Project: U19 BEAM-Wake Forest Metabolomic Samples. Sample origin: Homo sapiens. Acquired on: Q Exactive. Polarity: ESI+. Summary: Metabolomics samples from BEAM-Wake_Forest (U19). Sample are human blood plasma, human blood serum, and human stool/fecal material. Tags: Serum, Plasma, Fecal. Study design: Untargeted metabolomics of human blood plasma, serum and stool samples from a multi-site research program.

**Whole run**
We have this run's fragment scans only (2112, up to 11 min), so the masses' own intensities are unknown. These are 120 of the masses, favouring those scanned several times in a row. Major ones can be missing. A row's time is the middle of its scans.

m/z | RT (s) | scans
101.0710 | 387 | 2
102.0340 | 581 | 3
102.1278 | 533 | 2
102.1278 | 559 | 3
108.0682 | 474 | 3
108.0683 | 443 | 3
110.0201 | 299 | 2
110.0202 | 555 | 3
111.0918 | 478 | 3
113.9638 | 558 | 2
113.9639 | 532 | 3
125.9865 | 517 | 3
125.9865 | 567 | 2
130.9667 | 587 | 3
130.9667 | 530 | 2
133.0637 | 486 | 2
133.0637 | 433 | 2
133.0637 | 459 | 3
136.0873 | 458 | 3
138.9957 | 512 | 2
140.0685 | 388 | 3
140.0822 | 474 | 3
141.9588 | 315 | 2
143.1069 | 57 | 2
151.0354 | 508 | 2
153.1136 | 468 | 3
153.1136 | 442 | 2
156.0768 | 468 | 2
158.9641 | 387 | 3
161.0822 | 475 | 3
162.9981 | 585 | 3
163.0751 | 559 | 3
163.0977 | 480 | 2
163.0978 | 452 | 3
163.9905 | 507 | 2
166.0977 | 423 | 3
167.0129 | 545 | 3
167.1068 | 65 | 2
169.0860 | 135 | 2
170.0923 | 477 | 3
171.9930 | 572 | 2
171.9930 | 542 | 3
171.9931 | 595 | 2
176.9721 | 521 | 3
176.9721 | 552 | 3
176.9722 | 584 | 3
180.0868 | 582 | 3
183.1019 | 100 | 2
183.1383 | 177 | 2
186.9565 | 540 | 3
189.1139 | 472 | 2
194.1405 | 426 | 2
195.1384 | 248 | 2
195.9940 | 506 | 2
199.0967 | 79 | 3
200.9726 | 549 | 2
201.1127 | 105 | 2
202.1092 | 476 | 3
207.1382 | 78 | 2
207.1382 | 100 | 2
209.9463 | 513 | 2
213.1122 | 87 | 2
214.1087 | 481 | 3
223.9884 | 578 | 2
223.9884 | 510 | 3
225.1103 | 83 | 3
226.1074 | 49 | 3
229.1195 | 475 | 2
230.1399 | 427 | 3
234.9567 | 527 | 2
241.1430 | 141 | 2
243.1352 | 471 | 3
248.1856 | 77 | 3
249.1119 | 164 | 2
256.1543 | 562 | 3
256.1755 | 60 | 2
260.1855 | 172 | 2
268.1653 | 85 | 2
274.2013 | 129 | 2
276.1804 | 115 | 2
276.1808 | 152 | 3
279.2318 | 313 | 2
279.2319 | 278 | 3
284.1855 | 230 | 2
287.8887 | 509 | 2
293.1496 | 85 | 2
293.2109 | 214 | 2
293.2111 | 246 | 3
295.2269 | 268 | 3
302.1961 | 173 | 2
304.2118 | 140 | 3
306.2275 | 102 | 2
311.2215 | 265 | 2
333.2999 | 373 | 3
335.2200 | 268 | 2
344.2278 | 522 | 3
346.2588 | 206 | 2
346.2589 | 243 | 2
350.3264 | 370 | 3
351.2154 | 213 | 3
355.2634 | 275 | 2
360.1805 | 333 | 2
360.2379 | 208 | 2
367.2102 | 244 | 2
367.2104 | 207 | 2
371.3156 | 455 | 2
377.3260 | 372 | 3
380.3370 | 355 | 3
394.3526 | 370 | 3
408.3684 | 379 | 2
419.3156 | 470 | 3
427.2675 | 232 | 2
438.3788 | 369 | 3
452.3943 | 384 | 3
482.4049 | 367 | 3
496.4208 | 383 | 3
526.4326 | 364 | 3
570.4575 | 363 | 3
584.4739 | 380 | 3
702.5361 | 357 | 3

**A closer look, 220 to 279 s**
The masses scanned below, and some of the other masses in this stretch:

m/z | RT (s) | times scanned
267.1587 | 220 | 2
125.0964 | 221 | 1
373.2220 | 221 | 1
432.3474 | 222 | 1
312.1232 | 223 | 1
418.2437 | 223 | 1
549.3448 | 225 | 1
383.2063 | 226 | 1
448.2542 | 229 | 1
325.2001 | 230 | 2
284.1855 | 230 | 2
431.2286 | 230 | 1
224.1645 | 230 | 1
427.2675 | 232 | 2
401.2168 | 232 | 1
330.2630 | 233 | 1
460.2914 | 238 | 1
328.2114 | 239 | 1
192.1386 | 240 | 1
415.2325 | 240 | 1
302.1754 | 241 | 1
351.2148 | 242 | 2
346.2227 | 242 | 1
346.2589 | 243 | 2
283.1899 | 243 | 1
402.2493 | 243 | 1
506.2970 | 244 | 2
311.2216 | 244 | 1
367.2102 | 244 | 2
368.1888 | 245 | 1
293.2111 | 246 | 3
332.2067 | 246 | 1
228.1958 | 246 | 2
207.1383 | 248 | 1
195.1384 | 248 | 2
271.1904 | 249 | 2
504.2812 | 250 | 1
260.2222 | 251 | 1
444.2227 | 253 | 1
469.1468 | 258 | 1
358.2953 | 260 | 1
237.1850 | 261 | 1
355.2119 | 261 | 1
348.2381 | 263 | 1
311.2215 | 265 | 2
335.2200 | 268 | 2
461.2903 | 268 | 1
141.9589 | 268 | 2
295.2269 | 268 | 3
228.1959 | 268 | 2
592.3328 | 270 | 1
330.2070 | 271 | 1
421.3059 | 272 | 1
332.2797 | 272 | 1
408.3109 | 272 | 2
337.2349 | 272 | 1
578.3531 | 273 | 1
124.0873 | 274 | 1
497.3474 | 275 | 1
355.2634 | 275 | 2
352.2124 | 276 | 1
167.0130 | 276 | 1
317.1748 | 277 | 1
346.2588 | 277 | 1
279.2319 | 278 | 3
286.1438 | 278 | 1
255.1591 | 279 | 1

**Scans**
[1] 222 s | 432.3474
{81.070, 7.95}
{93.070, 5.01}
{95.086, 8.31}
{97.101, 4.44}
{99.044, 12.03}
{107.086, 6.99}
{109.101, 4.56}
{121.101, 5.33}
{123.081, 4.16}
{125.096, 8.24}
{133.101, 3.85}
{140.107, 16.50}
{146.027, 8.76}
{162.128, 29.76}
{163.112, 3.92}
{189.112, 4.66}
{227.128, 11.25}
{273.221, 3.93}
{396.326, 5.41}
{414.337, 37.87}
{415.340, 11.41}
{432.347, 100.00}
C27H46NO3+; most likely C27H45NO3 as [M+H]+. No structure assigned. Class: Steroids and steroid derivatives.
Peak assignments: 81.070 = C6H9+ | 93.070 = C7H9+ | 95.086 = C7H11+ | 97.101 = C7H13+ | 99.044 = C5H7O2+ | 107.086 = C8H11+ | 109.101 = C8H13+ | 121.101 = C9H13+ | 123.081 = C8H11O+ | 125.096 = C8H13O+ | 133.101 = C10H13+ | 140.107 = C8H14NO+ | 162.128 = C11H16N+ | 163.112 = C11H15O+ | 273.221 = C19H29O+ | 396.326 = C27H42NO+ (loss of 2 H2O) | 414.337 = C27H44NO2+ (loss of H2O) | 432.347 = C27H46NO3+ precursor

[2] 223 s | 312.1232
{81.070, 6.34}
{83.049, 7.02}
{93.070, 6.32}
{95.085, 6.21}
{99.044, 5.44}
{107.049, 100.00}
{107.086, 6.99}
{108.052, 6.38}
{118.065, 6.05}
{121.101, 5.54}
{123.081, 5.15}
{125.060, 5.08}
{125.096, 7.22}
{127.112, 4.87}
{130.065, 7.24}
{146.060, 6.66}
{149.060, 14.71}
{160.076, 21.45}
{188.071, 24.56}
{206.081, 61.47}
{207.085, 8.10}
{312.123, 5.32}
C18H18NO4+; most likely C18H17NO4 as [M+H]+. No structure assigned.
Peak assignments: 81.070 = C6H9+ | 83.049 = C5H7O+ | 93.070 = C7H9+ | 95.085 = C7H11+ | 99.044 = C5H7O2+ | 107.049 = C7H7O+ | 107.086 = C8H11+ | 118.065 = C8H8N+ | 121.101 = C9H13+ | 123.081 = C8H11O+ | 125.060 = C7H9O2+ | 125.096 = C8H13O+ | 130.065 = C9H8N+ | 146.060 = C9H8NO+ | 149.060 = C9H9O2+ | 160.076 = C10H10NO+ | 188.071 = C11H10NO2+ | 206.081 = C11H12NO3+ | 312.123 = C18H18NO4+ precursor

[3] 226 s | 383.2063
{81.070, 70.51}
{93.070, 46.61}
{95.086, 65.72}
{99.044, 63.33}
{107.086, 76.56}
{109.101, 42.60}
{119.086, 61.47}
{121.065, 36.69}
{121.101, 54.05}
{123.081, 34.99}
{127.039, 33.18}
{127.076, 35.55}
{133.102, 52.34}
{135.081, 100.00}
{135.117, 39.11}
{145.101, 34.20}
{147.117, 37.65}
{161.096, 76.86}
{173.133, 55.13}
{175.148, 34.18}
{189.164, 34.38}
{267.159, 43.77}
C20H31O7+; most likely C20H30O7 as [M+H]+. No structure assigned.
Peak assignments: 81.070 = C6H9+ | 93.070 = C7H9+ | 95.086 = C7H11+ | 99.044 = C5H7O2+ | 107.086 = C8H11+ | 109.101 = C8H13+ | 119.086 = C9H11+ | 121.065 = C8H9O+ | 121.101 = C9H13+ | 123.081 = C8H11O+ | 127.039 = C6H7O3+ | 127.076 = C7H11O2+ | 133.102 = C10H13+ | 135.081 = C9H11O+ | 135.117 = C10H15+ | 145.101 = C11H13+ | 147.117 = C11H15+ | 161.096 = C11H13O+ | 173.133 = C13H17+ | 175.148 = C13H19+ | 189.164 = C14H21+ | 267.159 = C15H23O4+

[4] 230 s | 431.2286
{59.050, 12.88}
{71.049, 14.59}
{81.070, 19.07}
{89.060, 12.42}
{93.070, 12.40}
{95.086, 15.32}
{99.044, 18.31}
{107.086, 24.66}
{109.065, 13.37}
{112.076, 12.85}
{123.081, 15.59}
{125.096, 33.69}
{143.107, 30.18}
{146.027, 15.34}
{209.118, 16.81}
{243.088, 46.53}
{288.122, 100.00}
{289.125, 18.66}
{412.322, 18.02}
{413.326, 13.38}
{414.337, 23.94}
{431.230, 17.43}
Tentative composition C21H35O9+. This ion alone may not settle the call.
Peak assignments: 59.050 = C3H7O+ | 71.049 = C4H7O+ | 81.070 = C6H9+ | 89.060 = C4H9O2+ | 93.070 = C7H9+ | 95.086 = C7H11+ | 99.044 = C5H7O2+ | 107.086 = C8H11+ | 109.065 = C7H9O+ | 123.081 = C8H11O+ | 125.096 = C8H13O+ | 143.107 = C8H15O2+ | 209.118 = C12H17O3+ | 243.088 = C11H15O6+ | 288.122 = C13H20O7+• | 431.230 = C21H35O9+ precursor

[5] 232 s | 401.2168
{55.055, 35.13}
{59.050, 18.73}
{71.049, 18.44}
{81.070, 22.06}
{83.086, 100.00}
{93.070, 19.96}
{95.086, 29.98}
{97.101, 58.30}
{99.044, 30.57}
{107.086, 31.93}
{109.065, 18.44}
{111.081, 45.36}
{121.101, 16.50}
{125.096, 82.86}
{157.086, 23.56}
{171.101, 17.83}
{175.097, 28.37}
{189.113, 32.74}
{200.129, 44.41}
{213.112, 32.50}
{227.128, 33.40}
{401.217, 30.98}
Tentative composition C20H33O8+. This ion alone may not settle the call.
Peak assignments: 55.055 = C4H7+ | 59.050 = C3H7O+ | 71.049 = C4H7O+ | 81.070 = C6H9+ | 83.086 = C6H11+ | 93.070 = C7H9+ | 95.086 = C7H11+ | 97.101 = C7H13+ | 99.044 = C5H7O2+ | 107.086 = C8H11+ | 109.065 = C7H9O+ | 111.081 = C7H11O+ | 121.101 = C9H13+ | 125.096 = C8H13O+ | 157.086 = C8H13O3+ | 171.101 = C9H15O3+ | 175.097 = C8H15O4+ | 189.113 = C9H17O4+ | 213.112 = C11H17O4+ | 227.128 = C12H19O4+ | 401.217 = C20H33O8+ precursor

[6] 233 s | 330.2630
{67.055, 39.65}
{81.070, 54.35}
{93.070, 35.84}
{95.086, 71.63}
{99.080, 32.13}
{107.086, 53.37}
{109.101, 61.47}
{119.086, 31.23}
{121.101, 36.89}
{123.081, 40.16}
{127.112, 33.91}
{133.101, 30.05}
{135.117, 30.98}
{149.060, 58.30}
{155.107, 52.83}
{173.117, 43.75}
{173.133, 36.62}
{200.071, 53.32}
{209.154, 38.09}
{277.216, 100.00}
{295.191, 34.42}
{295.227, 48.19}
The ion is C18H36NO4+. This scan alone may not settle the call.
Peak assignments: 67.055 = C5H7+ | 81.070 = C6H9+ | 93.070 = C7H9+ | 95.086 = C7H11+ | 99.080 = C6H11O+ | 107.086 = C8H11+ | 109.101 = C8H13+ | 119.086 = C9H11+ | 121.101 = C9H13+ | 123.081 = C8H11O+ | 127.112 = C8H15O+ | 133.101 = C10H13+ | 135.117 = C10H15+ | 149.060 = C9H9O2+ | 155.107 = C9H15O2+ | 173.117 = C9H17O3+ | 173.133 = C13H17+ | 277.216 = C18H29O2+ (loss of 2 H2O + NH3) | 295.227 = C18H31O3+ (loss of H2O + NH3)

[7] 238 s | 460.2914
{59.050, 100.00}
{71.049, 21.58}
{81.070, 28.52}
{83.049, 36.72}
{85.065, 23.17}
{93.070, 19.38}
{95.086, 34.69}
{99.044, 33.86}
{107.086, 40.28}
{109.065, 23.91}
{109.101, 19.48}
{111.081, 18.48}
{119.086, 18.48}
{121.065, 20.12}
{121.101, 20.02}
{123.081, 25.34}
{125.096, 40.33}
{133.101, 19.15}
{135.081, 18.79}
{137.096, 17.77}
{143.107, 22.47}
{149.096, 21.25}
C23H42NO8+; most likely C23H38O8 as [M+NH4]+. No structure assigned.
Peak assignments: 59.050 = C3H7O+ | 71.049 = C4H7O+ | 81.070 = C6H9+ | 83.049 = C5H7O+ | 85.065 = C5H9O+ | 93.070 = C7H9+ | 95.086 = C7H11+ | 99.044 = C5H7O2+ | 107.086 = C8H11+ | 109.065 = C7H9O+ | 109.101 = C8H13+ | 111.081 = C7H11O+ | 119.086 = C9H11+ | 121.065 = C8H9O+ | 121.101 = C9H13+ | 123.081 = C8H11O+ | 125.096 = C8H13O+ | 133.101 = C10H13+ | 135.081 = C9H11O+ | 137.096 = C9H13O+ | 143.107 = C8H15O2+ | 149.096 = C10H13O+

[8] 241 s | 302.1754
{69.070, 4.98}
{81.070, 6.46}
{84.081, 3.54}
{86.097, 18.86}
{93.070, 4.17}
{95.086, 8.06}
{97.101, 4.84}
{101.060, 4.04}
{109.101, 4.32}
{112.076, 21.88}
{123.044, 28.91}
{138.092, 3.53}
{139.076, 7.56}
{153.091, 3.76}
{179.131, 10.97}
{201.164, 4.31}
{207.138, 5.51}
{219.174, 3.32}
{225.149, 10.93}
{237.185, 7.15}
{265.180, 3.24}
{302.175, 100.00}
C18H24NO3+; most likely C18H23NO3 as [M+H]+. No structure assigned.
Peak assignments: 69.070 = C5H9+ | 81.070 = C6H9+ | 84.081 = C5H10N+ | 86.097 = C5H12N+ | 93.070 = C7H9+ | 95.086 = C7H11+ | 97.101 = C7H13+ | 101.060 = C5H9O2+ | 109.101 = C8H13+ | 112.076 = C6H10NO+ | 123.044 = C7H7O2+ | 138.092 = C8H12NO+ | 139.076 = C8H11O2+ | 153.091 = C9H13O2+ | 179.131 = C11H17NO+• | 201.164 = C15H21+ | 207.138 = C13H19O2+ (loss of C5H5NO) | 219.174 = C15H23O+ (loss of C3HNO2) | 225.149 = C13H21O3+ (loss of C5H3N) | 302.175 = C18H24NO3+ precursor
Structure candidates for C18H23NO3 [M+H]+, most likely first: O=C(C=CC=CCCc1ccc(O)c(O)c1)N1CCCCC1 (in silico) 22% | other 78%

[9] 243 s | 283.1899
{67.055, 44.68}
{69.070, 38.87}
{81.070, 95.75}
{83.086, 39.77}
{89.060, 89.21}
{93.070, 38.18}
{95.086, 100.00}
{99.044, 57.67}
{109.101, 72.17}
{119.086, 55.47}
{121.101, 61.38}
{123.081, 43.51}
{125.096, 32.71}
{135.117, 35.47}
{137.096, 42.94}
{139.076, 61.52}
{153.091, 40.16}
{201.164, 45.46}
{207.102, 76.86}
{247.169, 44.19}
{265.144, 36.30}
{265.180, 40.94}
The ion is C16H27O4+.
Peak assignments: 67.055 = C5H7+ | 69.070 = C5H9+ | 81.070 = C6H9+ | 83.086 = C6H11+ | 93.070 = C7H9+ | 95.086 = C7H11+ | 99.044 = C5H7O2+ | 109.101 = C8H13+ | 119.086 = C9H11+ | 121.101 = C9H13+ | 123.081 = C8H11O+ | 125.096 = C8H13O+ | 135.117 = C10H15+ | 137.096 = C9H13O+ | 139.076 = C8H11O2+ | 153.091 = C9H13O2+ | 201.164 = C15H21+ | 247.169 = C16H23O2+ (loss of 2 H2O) | 265.180 = C16H25O3+ (loss of H2O)

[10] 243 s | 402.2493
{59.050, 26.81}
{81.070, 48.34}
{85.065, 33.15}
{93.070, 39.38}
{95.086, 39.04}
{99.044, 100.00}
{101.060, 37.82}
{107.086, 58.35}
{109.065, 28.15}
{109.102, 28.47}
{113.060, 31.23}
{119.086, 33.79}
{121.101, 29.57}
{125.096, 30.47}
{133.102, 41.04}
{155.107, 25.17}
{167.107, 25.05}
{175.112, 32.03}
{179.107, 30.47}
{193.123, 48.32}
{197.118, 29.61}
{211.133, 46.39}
C20H36NO7+; most likely C20H32O7 as [M+NH4]+. No structure assigned.
Peak assignments: 59.050 = C3H7O+ | 81.070 = C6H9+ | 85.065 = C5H9O+ | 93.070 = C7H9+ | 95.086 = C7H11+ | 99.044 = C5H7O2+ | 101.060 = C5H9O2+ | 107.086 = C8H11+ | 109.065 = C7H9O+ | 109.102 = C8H13+ | 113.060 = C6H9O2+ | 119.086 = C9H11+ | 121.101 = C9H13+ | 125.096 = C8H13O+ | 133.102 = C10H13+ | 155.107 = C9H15O2+ | 167.107 = C10H15O2+ | 175.112 = C12H15O+ | 179.107 = C11H15O2+ | 193.123 = C12H17O2+ | 197.118 = C11H17O3+ | 211.133 = C12H19O3+

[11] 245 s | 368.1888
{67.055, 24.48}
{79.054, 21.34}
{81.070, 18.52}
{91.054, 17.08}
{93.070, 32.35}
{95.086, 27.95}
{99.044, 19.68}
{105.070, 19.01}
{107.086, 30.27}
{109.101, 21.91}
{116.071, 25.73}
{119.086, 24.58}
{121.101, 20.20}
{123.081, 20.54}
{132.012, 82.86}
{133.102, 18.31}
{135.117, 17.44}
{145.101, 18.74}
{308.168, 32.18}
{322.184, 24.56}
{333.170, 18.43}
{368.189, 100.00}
C19H30NO4S+; most likely C19H29NO4S as [M+H]+. No structure assigned.
Peak assignments: 67.055 = C5H7+ | 79.054 = C6H7+ | 81.070 = C6H9+ | 91.054 = C7H7+ | 93.070 = C7H9+ | 95.086 = C7H11+ | 99.044 = C5H7O2+ | 105.070 = C8H9+ | 107.086 = C8H11+ | 109.101 = C8H13+ | 116.071 = C5H10NO2+ | 119.086 = C9H11+ | 121.101 = C9H13+ | 123.081 = C8H11O+ | 132.012 = C4H6NO2S+ | 133.102 = C10H13+ | 135.117 = C10H15+ | 145.101 = C11H13+ | 308.168 = C17H26NO2S+ (loss of C2H4O2) | 322.184 = C18H28NO2S+ (loss of CH2O2) | 368.189 = C19H30NO4S+ precursor

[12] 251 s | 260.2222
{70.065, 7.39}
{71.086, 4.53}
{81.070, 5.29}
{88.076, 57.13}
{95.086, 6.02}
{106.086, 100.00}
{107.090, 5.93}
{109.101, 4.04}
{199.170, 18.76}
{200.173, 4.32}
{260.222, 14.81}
[M+H]+ of C14H29NO3, probably N,N-bis(2-hydroxyethyl)decanamide, CCCCCCCCCC(=O)N(CCO)CCO.
Peak assignments: 70.065 = C4H8N+ | 71.086 = C5H11+ from *CCCCC | 81.070 = C6H9+ | 88.076 = C4H10NO+ | 95.086 = C7H11+ | 106.086 = C4H12NO2+ from *N(CCO)CCO | 109.101 = C8H13+ | 199.170 = C12H23O2+ (loss of C2H7NO) | 260.222 = C14H30NO3+ precursor
Structure candidates for C14H29NO3 [M+H]+, most likely first: N,N-bis(2-hydroxyethyl)decanamide, CCCCCCCCCC(=O)N(CCO)CCO 74% | other 26%

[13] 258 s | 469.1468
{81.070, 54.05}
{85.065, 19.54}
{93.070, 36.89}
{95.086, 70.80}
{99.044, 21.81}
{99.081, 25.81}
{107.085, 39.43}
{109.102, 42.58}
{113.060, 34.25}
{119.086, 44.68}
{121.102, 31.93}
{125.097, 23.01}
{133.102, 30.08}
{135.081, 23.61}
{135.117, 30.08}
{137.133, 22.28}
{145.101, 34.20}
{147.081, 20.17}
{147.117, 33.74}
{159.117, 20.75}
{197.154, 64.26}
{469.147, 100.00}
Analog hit: syringaresinol | COc1cc(C2OCC3C(c4cc(OC)c(O)c(OC)c4)OCC23)cc(OC)c1O | [M+Na]+ | delta +27.9949 | +CO. (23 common, 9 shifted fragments) So [M+Na]+ of C23H26O9. The link is tentative.
Peak assignments: 81.070 = C6H9+ | 85.065 = C5H9O+ | 93.070 = C7H9+ | 95.086 = C7H11+ | 99.044 = C5H7O2+ | 99.081 = C6H11O+ | 107.085 = C8H11+ | 109.102 = C8H13+ | 113.060 = C6H9O2+ | 119.086 = C9H11+ | 121.102 = C9H13+ | 125.097 = C8H13O+ | 133.102 = C10H13+ | 135.081 = C9H11O+ | 135.117 = C10H15+ | 137.133 = C10H17+ | 145.101 = C11H13+ | 147.081 = C10H11O+ | 147.117 = C11H15+ | 159.117 = C12H15+ | 469.147 = C23H26NaO9+ precursor

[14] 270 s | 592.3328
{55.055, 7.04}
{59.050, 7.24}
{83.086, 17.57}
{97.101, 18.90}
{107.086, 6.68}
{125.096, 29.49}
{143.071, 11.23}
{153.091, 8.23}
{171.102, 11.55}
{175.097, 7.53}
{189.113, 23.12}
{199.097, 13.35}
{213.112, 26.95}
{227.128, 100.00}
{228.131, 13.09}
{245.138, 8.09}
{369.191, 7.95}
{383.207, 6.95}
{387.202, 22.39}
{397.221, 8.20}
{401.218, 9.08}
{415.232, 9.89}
Tentative composition C28H50NO12+.
Peak assignments: 55.055 = C4H7+ | 59.050 = C3H7O+ | 83.086 = C6H11+ | 97.101 = C7H13+ | 107.086 = C8H11+ | 125.096 = C8H13O+ | 143.071 = C7H11O3+ | 153.091 = C9H13O2+ | 171.102 = C9H15O3+ | 175.097 = C8H15O4+ | 189.113 = C9H17O4+ | 199.097 = C10H15O4+ | 213.112 = C11H17O4+ | 227.128 = C12H19O4+ | 245.138 = C12H21O5+ | 369.191 = C19H29O7+ | 383.207 = C20H31O7+ | 387.202 = C19H31O8+ | 397.221 = C21H33O7+ | 401.218 = C20H33O8+ | 415.232 = C21H35O8+

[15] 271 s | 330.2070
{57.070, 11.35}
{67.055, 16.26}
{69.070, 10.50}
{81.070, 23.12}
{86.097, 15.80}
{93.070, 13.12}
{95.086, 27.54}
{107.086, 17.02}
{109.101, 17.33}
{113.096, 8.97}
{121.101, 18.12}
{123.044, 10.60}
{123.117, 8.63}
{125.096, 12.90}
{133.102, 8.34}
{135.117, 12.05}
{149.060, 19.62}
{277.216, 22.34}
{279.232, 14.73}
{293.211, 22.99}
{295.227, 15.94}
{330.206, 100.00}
Tentative composition C20H28NO3+.
Peak assignments: 57.070 = C4H9+ | 67.055 = C5H7+ | 69.070 = C5H9+ | 81.070 = C6H9+ | 86.097 = C5H12N+ | 93.070 = C7H9+ | 95.086 = C7H11+ | 107.086 = C8H11+ | 109.101 = C8H13+ | 113.096 = C7H13O+ | 121.101 = C9H13+ | 123.044 = C7H7O2+ | 123.117 = C9H15+ | 125.096 = C8H13O+ | 133.102 = C10H13+ | 135.117 = C10H15+ | 149.060 = C9H9O2+ | 330.206 = C20H28NO3+ precursor

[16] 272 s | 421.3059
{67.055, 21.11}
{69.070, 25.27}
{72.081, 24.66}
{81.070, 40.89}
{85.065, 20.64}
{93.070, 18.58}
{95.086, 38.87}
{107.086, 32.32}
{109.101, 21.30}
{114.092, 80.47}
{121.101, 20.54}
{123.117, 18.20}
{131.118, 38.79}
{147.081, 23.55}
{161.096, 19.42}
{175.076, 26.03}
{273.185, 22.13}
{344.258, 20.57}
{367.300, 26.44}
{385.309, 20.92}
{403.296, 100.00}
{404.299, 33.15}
C24H41N2O4+; most likely C24H40N2O4 as [M+H]+. No structure assigned.
Peak assignments: 67.055 = C5H7+ | 69.070 = C5H9+ | 72.081 = C4H10N+ | 81.070 = C6H9+ | 85.065 = C5H9O+ | 93.070 = C7H9+ | 95.086 = C7H11+ | 107.086 = C8H11+ | 109.101 = C8H13+ | 114.092 = C6H12NO+ | 121.101 = C9H13+ | 123.117 = C9H15+ | 131.118 = C6H15N2O+ | 147.081 = C10H11O+ | 161.096 = C11H13O+ | 175.076 = C11H11O2+ | 273.185 = C18H25O2+ | 344.258 = C22H34NO2+ (loss of C2H7NO2) | 403.296 = C24H39N2O3+ (loss of H2O)

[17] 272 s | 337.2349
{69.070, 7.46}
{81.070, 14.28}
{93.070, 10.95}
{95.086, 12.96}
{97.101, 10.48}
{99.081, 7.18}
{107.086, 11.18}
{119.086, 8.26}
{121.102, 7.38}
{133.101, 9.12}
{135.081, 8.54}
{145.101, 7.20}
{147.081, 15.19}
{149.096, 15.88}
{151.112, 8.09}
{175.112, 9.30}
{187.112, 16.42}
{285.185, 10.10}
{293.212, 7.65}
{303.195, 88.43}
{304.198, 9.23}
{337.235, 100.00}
Tentative composition C18H34NaO4+. This scan alone may not settle the call.

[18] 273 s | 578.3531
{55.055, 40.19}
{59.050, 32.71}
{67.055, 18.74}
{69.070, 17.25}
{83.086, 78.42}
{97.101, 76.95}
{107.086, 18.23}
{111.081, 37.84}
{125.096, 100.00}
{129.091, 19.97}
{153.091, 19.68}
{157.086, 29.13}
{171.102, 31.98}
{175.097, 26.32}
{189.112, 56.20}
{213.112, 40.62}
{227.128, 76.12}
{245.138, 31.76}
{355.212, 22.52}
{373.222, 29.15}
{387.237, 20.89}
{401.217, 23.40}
Tentative composition C28H52NO11+.
Peak assignments: 55.055 = C4H7+ | 59.050 = C3H7O+ | 67.055 = C5H7+ | 69.070 = C5H9+ | 83.086 = C6H11+ | 97.101 = C7H13+ | 107.086 = C8H11+ | 111.081 = C7H11O+ | 125.096 = C8H13O+ | 129.091 = C7H13O2+ | 153.091 = C9H13O2+ | 157.086 = C8H13O3+ | 171.102 = C9H15O3+ | 175.097 = C8H15O4+ | 189.112 = C9H17O4+ | 213.112 = C11H17O4+ | 227.128 = C12H19O4+ | 245.138 = C12H21O5+ | 355.212 = C19H31O6+ | 373.222 = C19H33O7+ | 387.237 = C20H35O7+ | 401.217 = C20H33O8+

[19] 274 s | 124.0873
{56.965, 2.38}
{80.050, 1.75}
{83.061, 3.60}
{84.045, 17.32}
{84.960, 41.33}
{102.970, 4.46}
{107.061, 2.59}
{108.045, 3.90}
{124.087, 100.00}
Tentative composition C6H10N3+. This spectrum alone may not be enough to confirm it.

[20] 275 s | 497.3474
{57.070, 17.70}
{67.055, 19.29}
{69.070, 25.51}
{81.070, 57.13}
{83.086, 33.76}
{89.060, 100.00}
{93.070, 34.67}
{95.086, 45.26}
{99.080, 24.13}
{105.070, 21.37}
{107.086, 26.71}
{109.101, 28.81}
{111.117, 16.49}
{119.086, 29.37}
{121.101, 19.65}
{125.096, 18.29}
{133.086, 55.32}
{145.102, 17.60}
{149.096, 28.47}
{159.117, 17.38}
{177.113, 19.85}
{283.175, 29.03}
Tentative composition C28H49O7+. This ion alone may not settle the call.
Peak assignments: 57.070 = C4H9+ | 67.055 = C5H7+ | 69.070 = C5H9+ | 81.070 = C6H9+ | 83.086 = C6H11+ | 93.070 = C7H9+ | 95.086 = C7H11+ | 99.080 = C6H11O+ | 105.070 = C8H9+ | 107.086 = C8H11+ | 109.101 = C8H13+ | 111.117 = C8H15+ | 119.086 = C9H11+ | 121.101 = C9H13+ | 125.096 = C8H13O+ | 145.102 = C11H13+ | 149.096 = C10H13O+ | 159.117 = C12H15+ | 283.175 = C12H27O7+

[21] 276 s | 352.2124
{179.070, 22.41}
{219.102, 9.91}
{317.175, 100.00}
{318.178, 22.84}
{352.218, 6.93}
C19H30NO5+; most likely C19H26O5 as [M+NH4]+. No structure assigned.
Peak assignments: 179.070 = C10H11O3+ | 219.102 = C13H15O3+ | 317.175 = C19H25O4+ (loss of H2O + NH3)

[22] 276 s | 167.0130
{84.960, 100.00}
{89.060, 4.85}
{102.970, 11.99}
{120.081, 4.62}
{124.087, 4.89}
Reads as inorganic or metal-containing ion.

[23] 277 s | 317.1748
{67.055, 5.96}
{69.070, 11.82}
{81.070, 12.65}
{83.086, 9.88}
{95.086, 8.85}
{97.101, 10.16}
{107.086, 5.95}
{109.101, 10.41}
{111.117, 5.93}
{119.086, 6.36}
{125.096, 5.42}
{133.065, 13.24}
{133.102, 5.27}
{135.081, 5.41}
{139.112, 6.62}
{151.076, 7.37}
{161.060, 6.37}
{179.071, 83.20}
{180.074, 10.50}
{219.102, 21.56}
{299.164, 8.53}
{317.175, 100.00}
Comes out with scan 21, and together they fit one molecule, C19H26O5, as [M+NH4]+ there and [M+H-H2O]+ here. So this ion is probably C19H25O4+.
Peak assignments: 67.055 = C5H7+ | 69.070 = C5H9+ | 81.070 = C6H9+ | 83.086 = C6H11+ | 95.086 = C7H11+ | 97.101 = C7H13+ | 107.086 = C8H11+ | 109.101 = C8H13+ | 111.117 = C8H15+ | 119.086 = C9H11+ | 125.096 = C8H13O+ | 133.065 = C9H9O+ | 133.102 = C10H13+ | 135.081 = C9H11O+ | 139.112 = C9H15O+ | 151.076 = C9H11O2+ | 161.060 = C10H9O2+ | 179.071 = C10H11O3+ | 219.102 = C13H15O3+ (loss of C6H10O) | 299.164 = C19H23O3+ (loss of H2O) | 317.175 = C19H25O4+ precursor

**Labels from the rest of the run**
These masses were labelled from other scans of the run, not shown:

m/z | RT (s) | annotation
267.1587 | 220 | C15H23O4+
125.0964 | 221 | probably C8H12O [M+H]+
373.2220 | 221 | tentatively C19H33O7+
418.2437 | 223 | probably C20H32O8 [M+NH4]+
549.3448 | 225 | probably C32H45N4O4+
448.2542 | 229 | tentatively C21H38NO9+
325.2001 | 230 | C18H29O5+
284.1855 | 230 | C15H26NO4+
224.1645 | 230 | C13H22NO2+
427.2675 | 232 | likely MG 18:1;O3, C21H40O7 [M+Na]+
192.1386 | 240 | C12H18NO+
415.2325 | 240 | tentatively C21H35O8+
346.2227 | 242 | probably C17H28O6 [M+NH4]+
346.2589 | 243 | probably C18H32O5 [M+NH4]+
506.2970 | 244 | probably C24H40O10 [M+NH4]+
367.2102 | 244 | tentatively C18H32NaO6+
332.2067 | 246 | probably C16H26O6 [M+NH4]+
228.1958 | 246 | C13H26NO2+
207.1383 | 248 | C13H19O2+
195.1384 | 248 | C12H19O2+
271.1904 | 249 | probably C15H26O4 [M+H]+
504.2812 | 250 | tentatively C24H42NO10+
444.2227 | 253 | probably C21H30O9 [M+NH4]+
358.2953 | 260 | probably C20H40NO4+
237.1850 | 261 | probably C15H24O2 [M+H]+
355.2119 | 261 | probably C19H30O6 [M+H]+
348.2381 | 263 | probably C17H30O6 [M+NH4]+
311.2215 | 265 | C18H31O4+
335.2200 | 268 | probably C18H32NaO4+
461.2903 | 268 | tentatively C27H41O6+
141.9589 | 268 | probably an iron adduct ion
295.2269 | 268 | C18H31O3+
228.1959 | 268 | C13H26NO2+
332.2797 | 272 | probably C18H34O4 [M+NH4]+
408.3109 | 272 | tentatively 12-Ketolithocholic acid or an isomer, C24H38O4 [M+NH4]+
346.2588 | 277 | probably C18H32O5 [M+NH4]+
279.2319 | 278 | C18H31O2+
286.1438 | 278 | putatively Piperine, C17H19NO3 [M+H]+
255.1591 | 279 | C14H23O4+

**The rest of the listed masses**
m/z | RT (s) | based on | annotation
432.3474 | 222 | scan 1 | probably C27H45NO3 [M+H]+
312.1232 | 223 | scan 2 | probably C18H17NO4 [M+H]+
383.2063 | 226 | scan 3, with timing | probably [M+H-H2O]+ of the molecule that gives 418.2437 (C20H32O8)
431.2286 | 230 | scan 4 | tentatively C21H35O9+
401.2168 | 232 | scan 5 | tentatively C20H33O8+
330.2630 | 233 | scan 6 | probably C18H36NO4+
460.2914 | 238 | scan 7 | probably C23H38O8 [M+NH4]+
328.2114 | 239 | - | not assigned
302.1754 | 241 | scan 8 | probably C18H23NO3 [M+H]+
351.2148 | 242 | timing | probably [M+Na]+ of the molecule that gives 346.2589 (C18H32O5)
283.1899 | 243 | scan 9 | C16H27O4+
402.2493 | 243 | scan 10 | probably C20H32O7 [M+NH4]+
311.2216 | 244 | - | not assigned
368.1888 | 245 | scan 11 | probably C19H29NO4S [M+H]+
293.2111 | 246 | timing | probably [M+H-2H2O]+ of the molecule that gives 346.2589 (C18H32O5)
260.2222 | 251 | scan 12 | likely N,N-bis(2-hydroxyethyl)decanamide, C14H29NO3 [M+H]+, usually a lab contaminant
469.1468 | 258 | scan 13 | probably C23H26O9 [M+Na]+
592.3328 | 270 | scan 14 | tentatively C28H50NO12+
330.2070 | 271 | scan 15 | tentatively C20H28NO3+
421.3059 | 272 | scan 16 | probably C24H40N2O4 [M+H]+
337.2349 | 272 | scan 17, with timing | probably [M+Na]+ of the molecule that gives 332.2797 (C18H34O4)
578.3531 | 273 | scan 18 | tentatively C28H52NO11+
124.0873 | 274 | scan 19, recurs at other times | tentatively C6H10N3+ (perhaps background, or a peak's tail)
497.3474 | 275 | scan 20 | tentatively C28H49O7+
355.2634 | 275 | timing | probably [M+H-2H2O]+ of the molecule that gives 408.3109 (tentatively 12-Ketolithocholic acid or an isomer)
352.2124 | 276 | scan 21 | probably C19H26O5 [M+NH4]+
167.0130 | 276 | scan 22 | probably an inorganic or metal-containing ion
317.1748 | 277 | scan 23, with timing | probably [M+H-H2O]+ of the molecule that gives 352.2124 (C19H26O5)

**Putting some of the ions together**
- At 223 s, 2 masses probably come from one molecule, C20H32O8: 418.2437 [M+NH4]+ and 383.2063 [M+H-H2O]+.
- At 243 s, 3 masses probably come from one molecule, C18H32O5: 346.2589 [M+NH4]+, 351.2148 [M+Na]+ and 293.2111 [M+H-2H2O]+.
- At 272 s, 2 masses probably come from one molecule, C18H34O4: 332.2797 [M+NH4]+ and 337.2349 [M+Na]+.
- At 272 s, 2 masses probably come from one molecule, tentatively 12-Ketolithocholic acid or an isomer (C24H38O4): 408.3109 [M+NH4]+ and 355.2634 [M+H-2H2O]+.
- At 276 s, 2 masses probably come from one molecule, C19H26O5: 352.2124 [M+NH4]+ and 317.1748 [M+H-H2O]+.